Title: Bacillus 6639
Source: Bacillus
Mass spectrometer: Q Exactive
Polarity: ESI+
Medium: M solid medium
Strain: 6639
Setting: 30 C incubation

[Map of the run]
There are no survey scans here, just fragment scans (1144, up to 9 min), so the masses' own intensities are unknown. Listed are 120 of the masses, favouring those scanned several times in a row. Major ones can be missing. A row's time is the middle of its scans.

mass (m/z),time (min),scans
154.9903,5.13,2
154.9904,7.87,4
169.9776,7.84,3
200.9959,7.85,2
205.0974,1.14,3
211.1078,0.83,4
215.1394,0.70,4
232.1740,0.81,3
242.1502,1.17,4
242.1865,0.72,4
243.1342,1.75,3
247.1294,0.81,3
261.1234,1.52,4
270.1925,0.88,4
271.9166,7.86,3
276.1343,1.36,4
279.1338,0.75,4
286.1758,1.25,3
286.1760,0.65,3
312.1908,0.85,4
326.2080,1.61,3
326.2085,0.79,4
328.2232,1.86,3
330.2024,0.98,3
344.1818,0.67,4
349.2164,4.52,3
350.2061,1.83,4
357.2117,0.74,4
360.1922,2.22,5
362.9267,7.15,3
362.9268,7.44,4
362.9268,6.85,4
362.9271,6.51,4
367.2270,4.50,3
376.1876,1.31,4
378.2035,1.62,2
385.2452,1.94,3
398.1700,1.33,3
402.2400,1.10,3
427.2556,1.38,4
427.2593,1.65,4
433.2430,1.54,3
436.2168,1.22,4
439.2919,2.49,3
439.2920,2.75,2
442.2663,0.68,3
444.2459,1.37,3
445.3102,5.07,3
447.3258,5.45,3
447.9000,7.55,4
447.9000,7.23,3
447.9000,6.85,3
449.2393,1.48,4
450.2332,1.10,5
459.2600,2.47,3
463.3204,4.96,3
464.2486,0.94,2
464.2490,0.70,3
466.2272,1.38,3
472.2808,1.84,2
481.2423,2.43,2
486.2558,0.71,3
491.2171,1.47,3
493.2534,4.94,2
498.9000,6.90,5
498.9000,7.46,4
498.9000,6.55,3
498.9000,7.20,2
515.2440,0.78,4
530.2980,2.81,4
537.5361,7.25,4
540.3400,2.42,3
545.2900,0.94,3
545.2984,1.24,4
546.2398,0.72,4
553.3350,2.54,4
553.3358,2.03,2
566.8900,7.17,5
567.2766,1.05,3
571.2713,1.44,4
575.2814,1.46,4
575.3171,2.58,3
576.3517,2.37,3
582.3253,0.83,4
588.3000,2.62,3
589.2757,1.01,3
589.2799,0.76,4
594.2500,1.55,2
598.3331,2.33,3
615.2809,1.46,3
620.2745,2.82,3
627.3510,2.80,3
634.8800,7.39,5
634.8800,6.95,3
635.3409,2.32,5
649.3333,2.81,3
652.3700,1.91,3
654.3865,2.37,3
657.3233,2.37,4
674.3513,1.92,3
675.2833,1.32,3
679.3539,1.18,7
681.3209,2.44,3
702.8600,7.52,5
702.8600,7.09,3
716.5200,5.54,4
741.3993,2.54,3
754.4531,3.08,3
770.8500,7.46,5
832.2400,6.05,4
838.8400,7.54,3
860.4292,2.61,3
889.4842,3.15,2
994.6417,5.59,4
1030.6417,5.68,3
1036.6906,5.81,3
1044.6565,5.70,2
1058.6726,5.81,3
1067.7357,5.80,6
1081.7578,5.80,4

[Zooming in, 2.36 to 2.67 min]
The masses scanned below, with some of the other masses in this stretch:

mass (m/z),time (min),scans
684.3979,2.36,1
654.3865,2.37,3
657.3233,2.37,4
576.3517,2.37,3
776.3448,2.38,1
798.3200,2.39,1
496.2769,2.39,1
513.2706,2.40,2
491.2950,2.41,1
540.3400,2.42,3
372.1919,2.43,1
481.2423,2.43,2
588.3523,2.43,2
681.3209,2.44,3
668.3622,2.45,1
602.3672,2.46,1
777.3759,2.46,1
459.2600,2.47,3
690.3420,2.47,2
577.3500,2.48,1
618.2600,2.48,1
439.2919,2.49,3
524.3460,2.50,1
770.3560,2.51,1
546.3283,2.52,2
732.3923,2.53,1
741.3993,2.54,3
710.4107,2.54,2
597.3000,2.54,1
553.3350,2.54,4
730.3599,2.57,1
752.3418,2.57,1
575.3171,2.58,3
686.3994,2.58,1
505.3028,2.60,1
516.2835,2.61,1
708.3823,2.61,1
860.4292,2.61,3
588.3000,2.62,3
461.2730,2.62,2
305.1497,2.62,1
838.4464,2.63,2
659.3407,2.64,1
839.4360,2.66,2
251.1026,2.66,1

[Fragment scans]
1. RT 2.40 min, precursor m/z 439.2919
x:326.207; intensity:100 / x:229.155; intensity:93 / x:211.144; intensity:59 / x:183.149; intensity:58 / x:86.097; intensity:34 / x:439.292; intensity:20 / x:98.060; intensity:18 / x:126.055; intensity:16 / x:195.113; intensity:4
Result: Peaks explained: 326.207 C16H28N3O4+, 229.155 C11H21N2O3+, 211.144 C11H19N2O2+. C22H39N4O5+; most likely C22H38N4O5 as [M+H]+. No structure assigned. Estimated probability 0.98. Likely class: Polypeptides.
Candidates for C22H38N4O5 [M+H]+, with the chance of each: CC(C)CC(N)C(=O)N1CCCC1C(=O)N1CCCC1C(=O)NC(CC(C)C)C(=O)O 0.09 | CCC(C)C(N)C(=O)N1CCCC1C(=O)N1CCCC1C(=O)NC(CC(C)C)C(=O)O (in silico) 0.07 | CCC(C)C(NC(=O)C1CCCN1C(=O)C1CCCN1C(=O)C(N)CC(C)C)C(=O)O (in silico) 0.04 | CCC(C)C(N)C(=O)N1CCCC1C(=O)N1CCCC1C(=O)NC(C(=O)O)C(C)CC (in silico) 0.04 | something else 0.76

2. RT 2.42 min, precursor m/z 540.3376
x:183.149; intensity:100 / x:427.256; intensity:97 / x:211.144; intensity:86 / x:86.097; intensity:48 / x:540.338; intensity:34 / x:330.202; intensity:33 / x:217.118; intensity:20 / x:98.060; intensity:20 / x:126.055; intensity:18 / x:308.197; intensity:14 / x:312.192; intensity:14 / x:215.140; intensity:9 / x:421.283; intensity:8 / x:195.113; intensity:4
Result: C26H46N5O7+; most likely C26H45N5O7 as [M+H]+. No structure assigned. Estimated probability 1.00. Likely class: Polypeptides.
Candidates for C26H45N5O7 [M+H]+, with the chance of each: CCC(C)C(N)C(=O)N1CCCC1C(=O)N1CCCC1C(=O)NC(CC(C)C)C(=O)NC(C(=O)O)C(C)O 0.46 | CCC(C)C(N)C(=O)N1CCCC1C(=O)N1CCCC1C(=O)NC(C(=O)NC(C(=O)O)C(C)O)C(C)CC (in silico) 0.04 | CC(C)CC(N)C(=O)N1CCCC1C(=O)N1CCCC1C(=O)NC(CC(C)C)C(=O)NC(C(=O)O)C(C)O (in silico) 0.03 | something else 0.47

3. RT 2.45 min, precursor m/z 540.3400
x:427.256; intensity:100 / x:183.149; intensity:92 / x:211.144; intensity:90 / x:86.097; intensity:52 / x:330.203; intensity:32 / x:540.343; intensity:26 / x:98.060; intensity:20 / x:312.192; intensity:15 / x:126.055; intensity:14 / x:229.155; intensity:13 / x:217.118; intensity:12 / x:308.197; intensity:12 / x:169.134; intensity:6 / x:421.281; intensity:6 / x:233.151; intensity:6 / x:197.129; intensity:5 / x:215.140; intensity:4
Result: C26H46N5O7+; most likely C26H45N5O7 as [M+H]+. No structure assigned. Estimated probability 0.99. Likely class: Polypeptides.
Candidates for C26H45N5O7 [M+H]+, with the chance of each: CCC(C)C(N)C(=O)N1CCCC1C(=O)N1CCCC1C(=O)NC(CC(C)C)C(=O)NC(C(=O)O)C(C)O 0.46 | CCC(C)C(N)C(=O)N1CCCC1C(=O)N1CCCC1C(=O)NC(C(=O)NC(C(=O)O)C(C)O)C(C)CC (in silico) 0.04 | CC(C)CC(N)C(=O)N1CCCC1C(=O)N1CCCC1C(=O)NC(CC(C)C)C(=O)NC(C(=O)O)C(C)O (in silico) 0.03 | something else 0.47

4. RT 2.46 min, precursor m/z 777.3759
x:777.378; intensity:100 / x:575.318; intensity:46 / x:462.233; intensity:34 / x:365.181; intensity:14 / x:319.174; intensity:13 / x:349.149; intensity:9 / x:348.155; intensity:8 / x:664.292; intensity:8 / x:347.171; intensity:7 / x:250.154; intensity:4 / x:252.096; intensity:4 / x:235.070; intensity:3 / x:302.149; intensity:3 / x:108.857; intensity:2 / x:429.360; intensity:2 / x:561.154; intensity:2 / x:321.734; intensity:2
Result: C33H54N8NaO12+; most likely C33H54N8O12 as [M+Na]+. No structure assigned. Estimated probability 0.70.

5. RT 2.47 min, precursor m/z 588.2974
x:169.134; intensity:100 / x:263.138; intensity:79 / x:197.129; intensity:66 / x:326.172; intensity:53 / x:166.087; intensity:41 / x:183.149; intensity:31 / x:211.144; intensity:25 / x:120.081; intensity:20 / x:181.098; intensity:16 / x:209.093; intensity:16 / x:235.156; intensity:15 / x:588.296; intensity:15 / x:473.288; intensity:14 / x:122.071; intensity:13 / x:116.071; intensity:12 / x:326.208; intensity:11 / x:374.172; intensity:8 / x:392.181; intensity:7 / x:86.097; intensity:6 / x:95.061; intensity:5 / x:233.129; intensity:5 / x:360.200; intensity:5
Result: Fragments with one fitting formula: 169.134 C9H17N2O+, 122.071 C6H8N3+, 120.081 C8H10N+, 116.071 C5H10NO2+, 86.097 C5H12N+. Commonly read as 120.081 (phenylalanine immonium), though other structures fit. Formula: undetermined. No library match.

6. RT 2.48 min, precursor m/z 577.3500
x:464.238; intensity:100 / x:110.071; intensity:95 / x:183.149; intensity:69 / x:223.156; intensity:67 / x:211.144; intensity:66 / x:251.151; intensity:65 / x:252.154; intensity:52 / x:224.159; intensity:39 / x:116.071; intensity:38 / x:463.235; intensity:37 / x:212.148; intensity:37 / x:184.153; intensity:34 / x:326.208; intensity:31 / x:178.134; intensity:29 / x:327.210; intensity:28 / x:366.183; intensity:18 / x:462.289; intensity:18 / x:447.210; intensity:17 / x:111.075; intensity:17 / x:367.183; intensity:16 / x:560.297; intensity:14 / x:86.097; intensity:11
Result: Fragments with one fitting formula: 116.071 C5H10NO2+, 110.071 C5H8N3+, 86.097 C5H12N+. Commonly read as 110.071 (histidine immonium), though other structures fit. Formula: undetermined. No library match.

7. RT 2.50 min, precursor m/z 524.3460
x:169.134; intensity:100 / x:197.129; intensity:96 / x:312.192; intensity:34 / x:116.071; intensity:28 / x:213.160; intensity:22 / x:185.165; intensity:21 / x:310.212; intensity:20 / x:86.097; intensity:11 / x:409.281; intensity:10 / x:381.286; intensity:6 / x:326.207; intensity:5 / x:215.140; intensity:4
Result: Tentatively CC(C)CC(NC(=O)C(N)C(C)C)C(=O)N1CCCC1C(=O)NC(C(=O)N1CCCC1C(=O)O)C(C)C or a related isomer (C26H45N5O6, [M+H]+). Estimated probability 0.59. Likely class: Polypeptides.

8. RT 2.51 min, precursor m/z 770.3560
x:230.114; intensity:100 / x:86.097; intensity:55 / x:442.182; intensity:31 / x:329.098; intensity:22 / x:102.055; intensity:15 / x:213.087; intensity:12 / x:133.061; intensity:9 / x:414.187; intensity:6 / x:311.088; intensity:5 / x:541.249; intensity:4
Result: Assigned ions: 230.114 C9H16N3O4+, 213.087 C9H13N2O4+, 133.061 C4H9N2O3+, 102.055 C4H8NO2+, 86.097 C5H12N+. C33H52N7O14+; most likely C33H51N7O14 as [M+H]+. No structure assigned. Estimated probability 0.77. Likely class: Carboxylic acids and derivatives.

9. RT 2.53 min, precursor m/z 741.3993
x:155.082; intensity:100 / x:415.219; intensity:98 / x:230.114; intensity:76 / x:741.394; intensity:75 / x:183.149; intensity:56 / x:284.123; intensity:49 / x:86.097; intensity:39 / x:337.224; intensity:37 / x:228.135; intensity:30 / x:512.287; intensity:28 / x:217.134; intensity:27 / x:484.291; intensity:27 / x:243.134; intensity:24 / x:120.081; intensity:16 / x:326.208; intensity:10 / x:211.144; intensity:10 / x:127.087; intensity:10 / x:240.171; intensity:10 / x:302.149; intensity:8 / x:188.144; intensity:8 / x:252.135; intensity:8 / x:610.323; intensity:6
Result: Fragments with one fitting formula: 155.082 C7H11N2O2+, 127.087 C6H11N2O+, 120.081 C8H10N+, 86.097 C5H12N+. Commonly read as 120.081 (phenylalanine immonium), 86.097 (leucine or isoleucine immonium), though other structures fit. Formula: undetermined. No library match.

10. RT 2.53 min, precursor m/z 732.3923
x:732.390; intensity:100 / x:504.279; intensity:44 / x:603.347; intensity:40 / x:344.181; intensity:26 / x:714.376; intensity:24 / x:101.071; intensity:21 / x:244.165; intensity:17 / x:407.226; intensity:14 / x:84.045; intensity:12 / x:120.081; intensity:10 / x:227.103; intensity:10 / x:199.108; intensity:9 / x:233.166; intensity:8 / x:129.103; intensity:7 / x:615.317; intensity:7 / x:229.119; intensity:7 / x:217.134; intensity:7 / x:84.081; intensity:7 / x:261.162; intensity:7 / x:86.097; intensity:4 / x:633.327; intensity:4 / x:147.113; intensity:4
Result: Tentatively CC(C)CC(NC(=O)C(NC(=O)C1CCCN1C(=O)C(N)CCC(=O)O)C(C)C)C(=O)NCC(=O)N1CCCC1C(=O)NC(C(=O)O)C(C)C or a related isomer (C33H55N7O10, [M+Na]+). Another ion of the same compound would help confirm this. Estimated probability 0.55.

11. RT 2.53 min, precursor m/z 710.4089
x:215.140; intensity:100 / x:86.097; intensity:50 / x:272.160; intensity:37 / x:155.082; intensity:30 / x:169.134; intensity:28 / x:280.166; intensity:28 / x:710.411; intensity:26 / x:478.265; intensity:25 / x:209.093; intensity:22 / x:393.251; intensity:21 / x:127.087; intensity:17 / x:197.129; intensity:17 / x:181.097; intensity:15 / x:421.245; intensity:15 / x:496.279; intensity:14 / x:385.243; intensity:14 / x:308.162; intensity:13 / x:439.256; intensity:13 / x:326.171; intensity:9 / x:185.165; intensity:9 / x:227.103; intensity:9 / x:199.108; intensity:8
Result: Comes out with scan 10, and the two masses fit one molecule, C33H55N7O10, as [M+Na]+ there and [M+H]+ here. Tentatively CC(C)CC(NC(=O)C(NC(=O)C1CCCN1C(=O)C(N)CCC(=O)O)C(C)C)C(=O)NCC(=O)N1CCCC1C(=O)NC(C(=O)O)C(C)C or a related isomer (C33H55N7O10, [M+H]+). Estimated probability 0.60.

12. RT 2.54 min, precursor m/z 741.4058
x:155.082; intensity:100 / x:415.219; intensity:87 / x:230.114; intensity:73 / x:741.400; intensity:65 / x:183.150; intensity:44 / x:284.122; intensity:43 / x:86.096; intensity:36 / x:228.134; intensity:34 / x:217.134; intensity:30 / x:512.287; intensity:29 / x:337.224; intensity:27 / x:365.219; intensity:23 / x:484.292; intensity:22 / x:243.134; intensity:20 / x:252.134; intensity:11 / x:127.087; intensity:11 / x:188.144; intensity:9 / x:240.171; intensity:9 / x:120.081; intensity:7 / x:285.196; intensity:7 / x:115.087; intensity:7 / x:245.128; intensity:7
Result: Fragments with one fitting formula: 155.082 C7H11N2O2+, 127.087 C6H11N2O+, 120.081 C8H10N+, 115.087 C5H11N2O+, 86.096 C5H12N+. Commonly read as 86.096 (leucine or isoleucine immonium), though other structures fit. Formula: undetermined. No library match.

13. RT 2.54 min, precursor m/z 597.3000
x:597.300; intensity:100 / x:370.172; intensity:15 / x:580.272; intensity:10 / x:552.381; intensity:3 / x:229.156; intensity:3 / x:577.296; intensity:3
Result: Losses from the precursor: NH3 to 580.272. Formula candidates: C33H43ClFN4O3+, score 0.10. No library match.

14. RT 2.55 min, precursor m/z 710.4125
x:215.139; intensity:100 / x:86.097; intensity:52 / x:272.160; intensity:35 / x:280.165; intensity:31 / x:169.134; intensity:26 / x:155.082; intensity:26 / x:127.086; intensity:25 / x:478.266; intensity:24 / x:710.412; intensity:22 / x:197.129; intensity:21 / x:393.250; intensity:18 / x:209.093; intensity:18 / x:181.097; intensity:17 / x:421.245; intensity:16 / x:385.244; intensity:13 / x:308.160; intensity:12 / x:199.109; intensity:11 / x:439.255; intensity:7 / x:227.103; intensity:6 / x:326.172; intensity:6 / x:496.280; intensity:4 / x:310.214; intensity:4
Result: Elutes with scan 10, and the two masses fit one molecule, C33H55N7O10, as [M+Na]+ there and [M+H]+ here. Tentatively CC(C)CC(NC(=O)C(NC(=O)C1CCCN1C(=O)C(N)CCC(=O)O)C(C)C)C(=O)NCC(=O)N1CCCC1C(=O)NC(C(=O)O)C(C)C or a related isomer (C33H55N7O10, [M+H]+). Estimated probability 0.60.

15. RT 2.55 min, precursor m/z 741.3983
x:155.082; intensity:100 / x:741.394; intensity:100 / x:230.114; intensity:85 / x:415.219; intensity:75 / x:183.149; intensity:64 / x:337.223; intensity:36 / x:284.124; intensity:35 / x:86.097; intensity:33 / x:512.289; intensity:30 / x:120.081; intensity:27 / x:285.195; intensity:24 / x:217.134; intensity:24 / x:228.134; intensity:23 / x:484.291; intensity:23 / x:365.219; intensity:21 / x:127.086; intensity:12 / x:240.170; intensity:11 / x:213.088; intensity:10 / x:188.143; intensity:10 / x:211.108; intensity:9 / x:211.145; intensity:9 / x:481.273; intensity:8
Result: Fragments with one fitting formula: 155.082 C7H11N2O2+, 120.081 C8H10N+, 86.097 C5H12N+. Commonly read as 120.081 (phenylalanine immonium), 86.097 (leucine or isoleucine immonium), though other structures fit. Formula: undetermined. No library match.

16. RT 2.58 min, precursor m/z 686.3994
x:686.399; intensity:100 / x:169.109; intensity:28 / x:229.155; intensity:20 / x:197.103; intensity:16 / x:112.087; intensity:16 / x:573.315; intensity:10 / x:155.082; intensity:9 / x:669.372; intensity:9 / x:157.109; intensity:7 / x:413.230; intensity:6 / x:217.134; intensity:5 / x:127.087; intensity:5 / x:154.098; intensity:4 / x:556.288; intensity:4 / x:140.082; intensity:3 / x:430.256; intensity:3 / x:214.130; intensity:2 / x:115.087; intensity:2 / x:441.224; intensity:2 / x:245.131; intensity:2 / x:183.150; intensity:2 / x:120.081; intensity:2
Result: Losses from the precursor: NH3 to 669.372. Tentatively CCC(C)C(NC(=O)C1CCCN1C(=O)C(Cc1ccccc1)NC(=O)C1CCCN1C(=O)CNC(=O)C(N)CCCNC(=N)N)C(=O)O or a related isomer (C33H51N9O7, [M+H]+). Estimated probability 0.69. Likely class: Polypeptides.

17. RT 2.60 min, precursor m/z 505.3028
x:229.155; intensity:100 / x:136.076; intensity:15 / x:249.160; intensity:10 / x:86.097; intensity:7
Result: Fragment formulas: 249.160 C14H21N2O2+, 229.155 C11H21N2O3+, 136.076 C8H10NO+, 86.097 C5H12N+. Tentatively CCC(C)C(NC(=O)C1CCCN1C(=O)C(NC(=O)C(N)Cc1ccc(O)cc1)C(C)CC)C(=O)O or a related isomer (C26H40N4O6, [M+H]+). Estimated probability 0.53. Likely class: Polypeptides.
Candidates for C26H40N4O6 [M+H]+, with the chance of each: CCC(C)C(NC(=O)C1CCCN1C(=O)C(NC(=O)C(N)Cc1ccc(O)cc1)C(C)CC)C(=O)O 0.38 | CCC(C)C(NC(=O)C1CCCN1C(=O)C(CC(C)C)NC(=O)C(N)Cc1ccc(O)cc1)C(=O)O (in silico) 0.03 | CCC(C)C(NC(=O)C(N)Cc1ccc(O)cc1)C(=O)N1CCCC1C(=O)NC(CC(C)C)C(=O)O (in silico) 0.03 | something else 0.56

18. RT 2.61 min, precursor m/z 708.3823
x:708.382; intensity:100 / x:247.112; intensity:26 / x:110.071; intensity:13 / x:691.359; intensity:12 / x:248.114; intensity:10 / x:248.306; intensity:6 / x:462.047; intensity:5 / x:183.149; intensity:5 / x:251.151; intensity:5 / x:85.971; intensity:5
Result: Comes out with scan 16, and together they fit one molecule, C33H51N9O7, as [M+H]+ there and [M+Na]+ here. Tentatively CCC(C)C(NC(=O)C1CCCN1C(=O)C(Cc1ccccc1)NC(=O)C1CCCN1C(=O)CNC(=O)C(N)CCCNC(=N)N)C(=O)O or a related isomer (C33H51N9O7, [M+Na]+). Estimated probability 0.62. Likely class: Polypeptides. Another ion of the same compound would help confirm this.

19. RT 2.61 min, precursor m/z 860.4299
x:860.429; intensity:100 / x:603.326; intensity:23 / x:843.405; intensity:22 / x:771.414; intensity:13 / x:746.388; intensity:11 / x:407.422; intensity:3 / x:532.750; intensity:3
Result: Losses from the precursor: NH3 to 843.405. C41H59N9NaO10+; most likely C41H59N9O10 as [M+Na]+. No structure assigned. Estimated probability 0.85. Likely class: Peptidomimetics. This scan alone may not settle the call.
Candidates for C41H59N9O10 [M+Na]+, with the chance of each: CCC(C)C(NC(=O)C1CCCN1C(=O)CNC(=O)C1CCCN1C(=O)C(Cc1ccccc1)NC(=O)C1CCCN1)C(=O)N1CCCC1C(=O)NC(CC(N)=O)C(=O)O 0.18 | CC(C)CC(NC(=O)C1CCCN1C(=O)CNC(=O)C1CCCN1C(=O)C(Cc1ccccc1)NC(=O)C1CCCN1)C(=O)N1CCCC1C(=O)NC(CC(N)=O)C(=O)O (in silico) 0.07 | something else 0.75

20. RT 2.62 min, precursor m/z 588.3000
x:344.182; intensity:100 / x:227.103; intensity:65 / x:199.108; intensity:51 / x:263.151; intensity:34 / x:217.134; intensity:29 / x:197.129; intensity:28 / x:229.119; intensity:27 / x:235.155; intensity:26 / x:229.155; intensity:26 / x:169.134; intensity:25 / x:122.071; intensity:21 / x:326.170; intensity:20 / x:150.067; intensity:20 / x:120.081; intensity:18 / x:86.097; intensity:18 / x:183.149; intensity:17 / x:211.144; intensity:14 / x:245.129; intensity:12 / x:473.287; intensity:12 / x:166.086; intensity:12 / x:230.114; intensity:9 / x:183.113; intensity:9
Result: C29H42N5O8+; most likely C29H41N5O8 as [M+H]+. No structure assigned. Estimated probability 0.77.
Candidates for C29H41N5O8 [M+H]+, with the chance of each: CC(C)C(NC(=O)C(CCC(=O)O)NC(=O)C1CCCN1C(=O)C(Cc1ccccc1)NC(=O)C1CCCN1)C(=O)O (in silico) 0.22 | something else 0.78

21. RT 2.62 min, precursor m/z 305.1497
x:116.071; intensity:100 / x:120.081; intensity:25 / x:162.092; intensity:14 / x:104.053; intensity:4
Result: Assigned product ions: 120.081 C8H10N+, 116.071 C5H10NO2+. [M+H]+ of C16H20N2O4; probably CC(=O)NC(Cc1ccccc1)C(=O)N1CCCC1C(=O)O or a near isomer. Estimated probability 0.74. Likely class: Carboxylic acids and derivatives.

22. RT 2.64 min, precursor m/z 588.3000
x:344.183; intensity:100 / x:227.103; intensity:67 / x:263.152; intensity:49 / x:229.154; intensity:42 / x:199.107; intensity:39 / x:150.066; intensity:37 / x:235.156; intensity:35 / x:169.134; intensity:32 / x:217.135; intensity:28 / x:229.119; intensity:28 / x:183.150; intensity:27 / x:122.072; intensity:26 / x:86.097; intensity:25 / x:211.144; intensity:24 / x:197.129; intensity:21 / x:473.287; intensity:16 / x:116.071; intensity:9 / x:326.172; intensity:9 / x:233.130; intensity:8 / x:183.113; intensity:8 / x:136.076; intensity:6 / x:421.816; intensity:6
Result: C29H42N5O8+; most likely C29H41N5O8 as [M+H]+. No structure assigned. Estimated probability 0.76.
Candidates for C29H41N5O8 [M+H]+, with the chance of each: CC(C)C(NC(=O)C(CCC(=O)O)NC(=O)C1CCCN1C(=O)C(Cc1ccccc1)NC(=O)C1CCCN1)C(=O)O (in silico) 0.22 | something else 0.78

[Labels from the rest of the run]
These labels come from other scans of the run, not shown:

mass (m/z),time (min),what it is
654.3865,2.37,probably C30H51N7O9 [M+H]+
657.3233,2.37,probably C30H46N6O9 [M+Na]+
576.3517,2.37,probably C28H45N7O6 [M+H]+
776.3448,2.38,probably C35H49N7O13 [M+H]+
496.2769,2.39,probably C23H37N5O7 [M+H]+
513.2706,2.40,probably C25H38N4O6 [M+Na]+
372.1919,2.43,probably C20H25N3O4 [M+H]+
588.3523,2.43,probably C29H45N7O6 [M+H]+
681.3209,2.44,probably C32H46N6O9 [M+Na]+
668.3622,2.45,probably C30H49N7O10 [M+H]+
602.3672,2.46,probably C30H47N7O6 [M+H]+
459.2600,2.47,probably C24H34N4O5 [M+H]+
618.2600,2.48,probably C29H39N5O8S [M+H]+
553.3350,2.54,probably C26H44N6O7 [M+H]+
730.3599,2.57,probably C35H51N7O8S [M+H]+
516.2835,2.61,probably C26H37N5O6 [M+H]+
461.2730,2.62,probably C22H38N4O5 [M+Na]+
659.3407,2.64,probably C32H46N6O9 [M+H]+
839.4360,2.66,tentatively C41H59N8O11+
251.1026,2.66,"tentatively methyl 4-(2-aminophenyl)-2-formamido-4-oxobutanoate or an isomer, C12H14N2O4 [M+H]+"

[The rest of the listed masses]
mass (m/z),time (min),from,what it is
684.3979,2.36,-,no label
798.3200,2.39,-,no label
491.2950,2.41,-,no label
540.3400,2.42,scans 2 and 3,probably C26H45N5O7 [M+H]+
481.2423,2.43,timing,probably [M+Na]+ of the molecule that gives 459.2600 (C24H34N4O5)
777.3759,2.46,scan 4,probably C33H54N8O12 [M+Na]+
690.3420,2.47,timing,probably [M+Na]+ of the molecule that gives 668.3622 (C30H49N7O10)
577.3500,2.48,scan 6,no label
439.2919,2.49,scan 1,probably C22H38N4O5 [M+H]+
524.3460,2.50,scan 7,"tentatively CC(C)CC(NC(=O)C(N)C(C)C)C(=O)N1CCCC1C(=O)NC(C(=O)N1CCCC1C(=O)O)C(C)C or an isomer, C26H45N5O6 [M+H]+"
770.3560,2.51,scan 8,probably C33H51N7O14 [M+H]+
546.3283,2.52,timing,probably [M+Na]+ of the molecule that gives 524.3460 (C26H45N5O6)
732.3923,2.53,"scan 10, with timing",probably [M+Na]+ of the molecule that gives 710.4107 (C33H55N7O10)
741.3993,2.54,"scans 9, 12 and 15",no label
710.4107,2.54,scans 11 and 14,"tentatively CC(C)CC(NC(=O)C(NC(=O)C1CCCN1C(=O)C(N)CCC(=O)O)C(C)C)C(=O)NCC(=O)N1CCCC1C(=O)NC(C(=O)O)C(C)C or an isomer, C33H55N7O10 [M+H]+"
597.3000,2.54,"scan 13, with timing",probably [M+2Na-H]+ of the molecule that gives 553.3350 (C26H44N6O7)
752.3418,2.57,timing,probably [M+Na]+ of the molecule that gives 730.3599 (C35H51N7O8S)
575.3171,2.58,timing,probably [M+Na]+ of the molecule that gives 553.3350 (C26H44N6O7)
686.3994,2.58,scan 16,"tentatively CCC(C)C(NC(=O)C1CCCN1C(=O)C(Cc1ccccc1)NC(=O)C1CCCN1C(=O)CNC(=O)C(N)CCCNC(=N)N)C(=O)O or an isomer, C33H51N9O7 [M+H]+"
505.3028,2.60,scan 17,"tentatively CCC(C)C(NC(=O)C1CCCN1C(=O)C(NC(=O)C(N)Cc1ccc(O)cc1)C(C)CC)C(=O)O or an isomer, C26H40N4O6 [M+H]+"
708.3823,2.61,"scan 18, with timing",probably [M+Na]+ of the molecule that gives 686.3994 (C33H51N9O7)
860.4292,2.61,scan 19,probably C41H59N9O10 [M+Na]+
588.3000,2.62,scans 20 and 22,probably C29H41N5O8 [M+H]+
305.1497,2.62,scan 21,"likely CC(=O)NC(Cc1ccccc1)C(=O)N1CCCC1C(=O)O or an isomer, C16H20N2O4 [M+H]+"
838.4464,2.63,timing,probably [M+H]+ of the molecule that gives 860.4292 (C41H59N9O10)

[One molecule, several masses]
- At 2.45 min, 2 masses probably come from one molecule, C30H49N7O10: 668.3622 [M+H]+ and 690.3420 [M+Na]+.
- At 2.47 min, 2 masses probably come from one molecule, C24H34N4O5: 459.2600 [M+H]+ and 481.2423 [M+Na]+.
- At 2.50 min, 2 masses probably come from one molecule, tentatively CC(C)CC(NC(=O)C(N)C(C)C)C(=O)N1CCCC1C(=O)NC(C(=O)N1CCCC1C(=O)O)C(C)C or an isomer (C26H45N5O6): 524.3460 [M+H]+ and 546.3283 [M+Na]+.
- At 2.54 min, 2 masses probably come from one molecule, tentatively CC(C)CC(NC(=O)C(NC(=O)C1CCCN1C(=O)C(N)CCC(=O)O)C(C)C)C(=O)NCC(=O)N1CCCC1C(=O)NC(C(=O)O)C(C)C or an isomer (C33H55N7O10): 710.4107 [M+H]+ and 732.3923 [M+Na]+.
- At 2.54 min, 3 masses probably come from one molecule, C26H44N6O7: 553.3350 [M+H]+, 575.3171 [M+Na]+ and 597.3000 [M+2Na-H]+.
- At 2.57 min, 2 masses probably come from one molecule, C35H51N7O8S: 730.3599 [M+H]+ and 752.3418 [M+Na]+.
- At 2.58 min, 2 masses probably come from one molecule, tentatively CCC(C)C(NC(=O)C1CCCN1C(=O)C(Cc1ccccc1)NC(=O)C1CCCN1C(=O)CNC(=O)C(N)CCCNC(=N)N)C(=O)O or an isomer (C33H51N9O7): 686.3994 [M+H]+ and 708.3823 [M+Na]+.
- At 2.61 min, 2 masses probably come from one molecule, C41H59N9O10: 860.4292 [M+Na]+ and 838.4464 [M+H]+.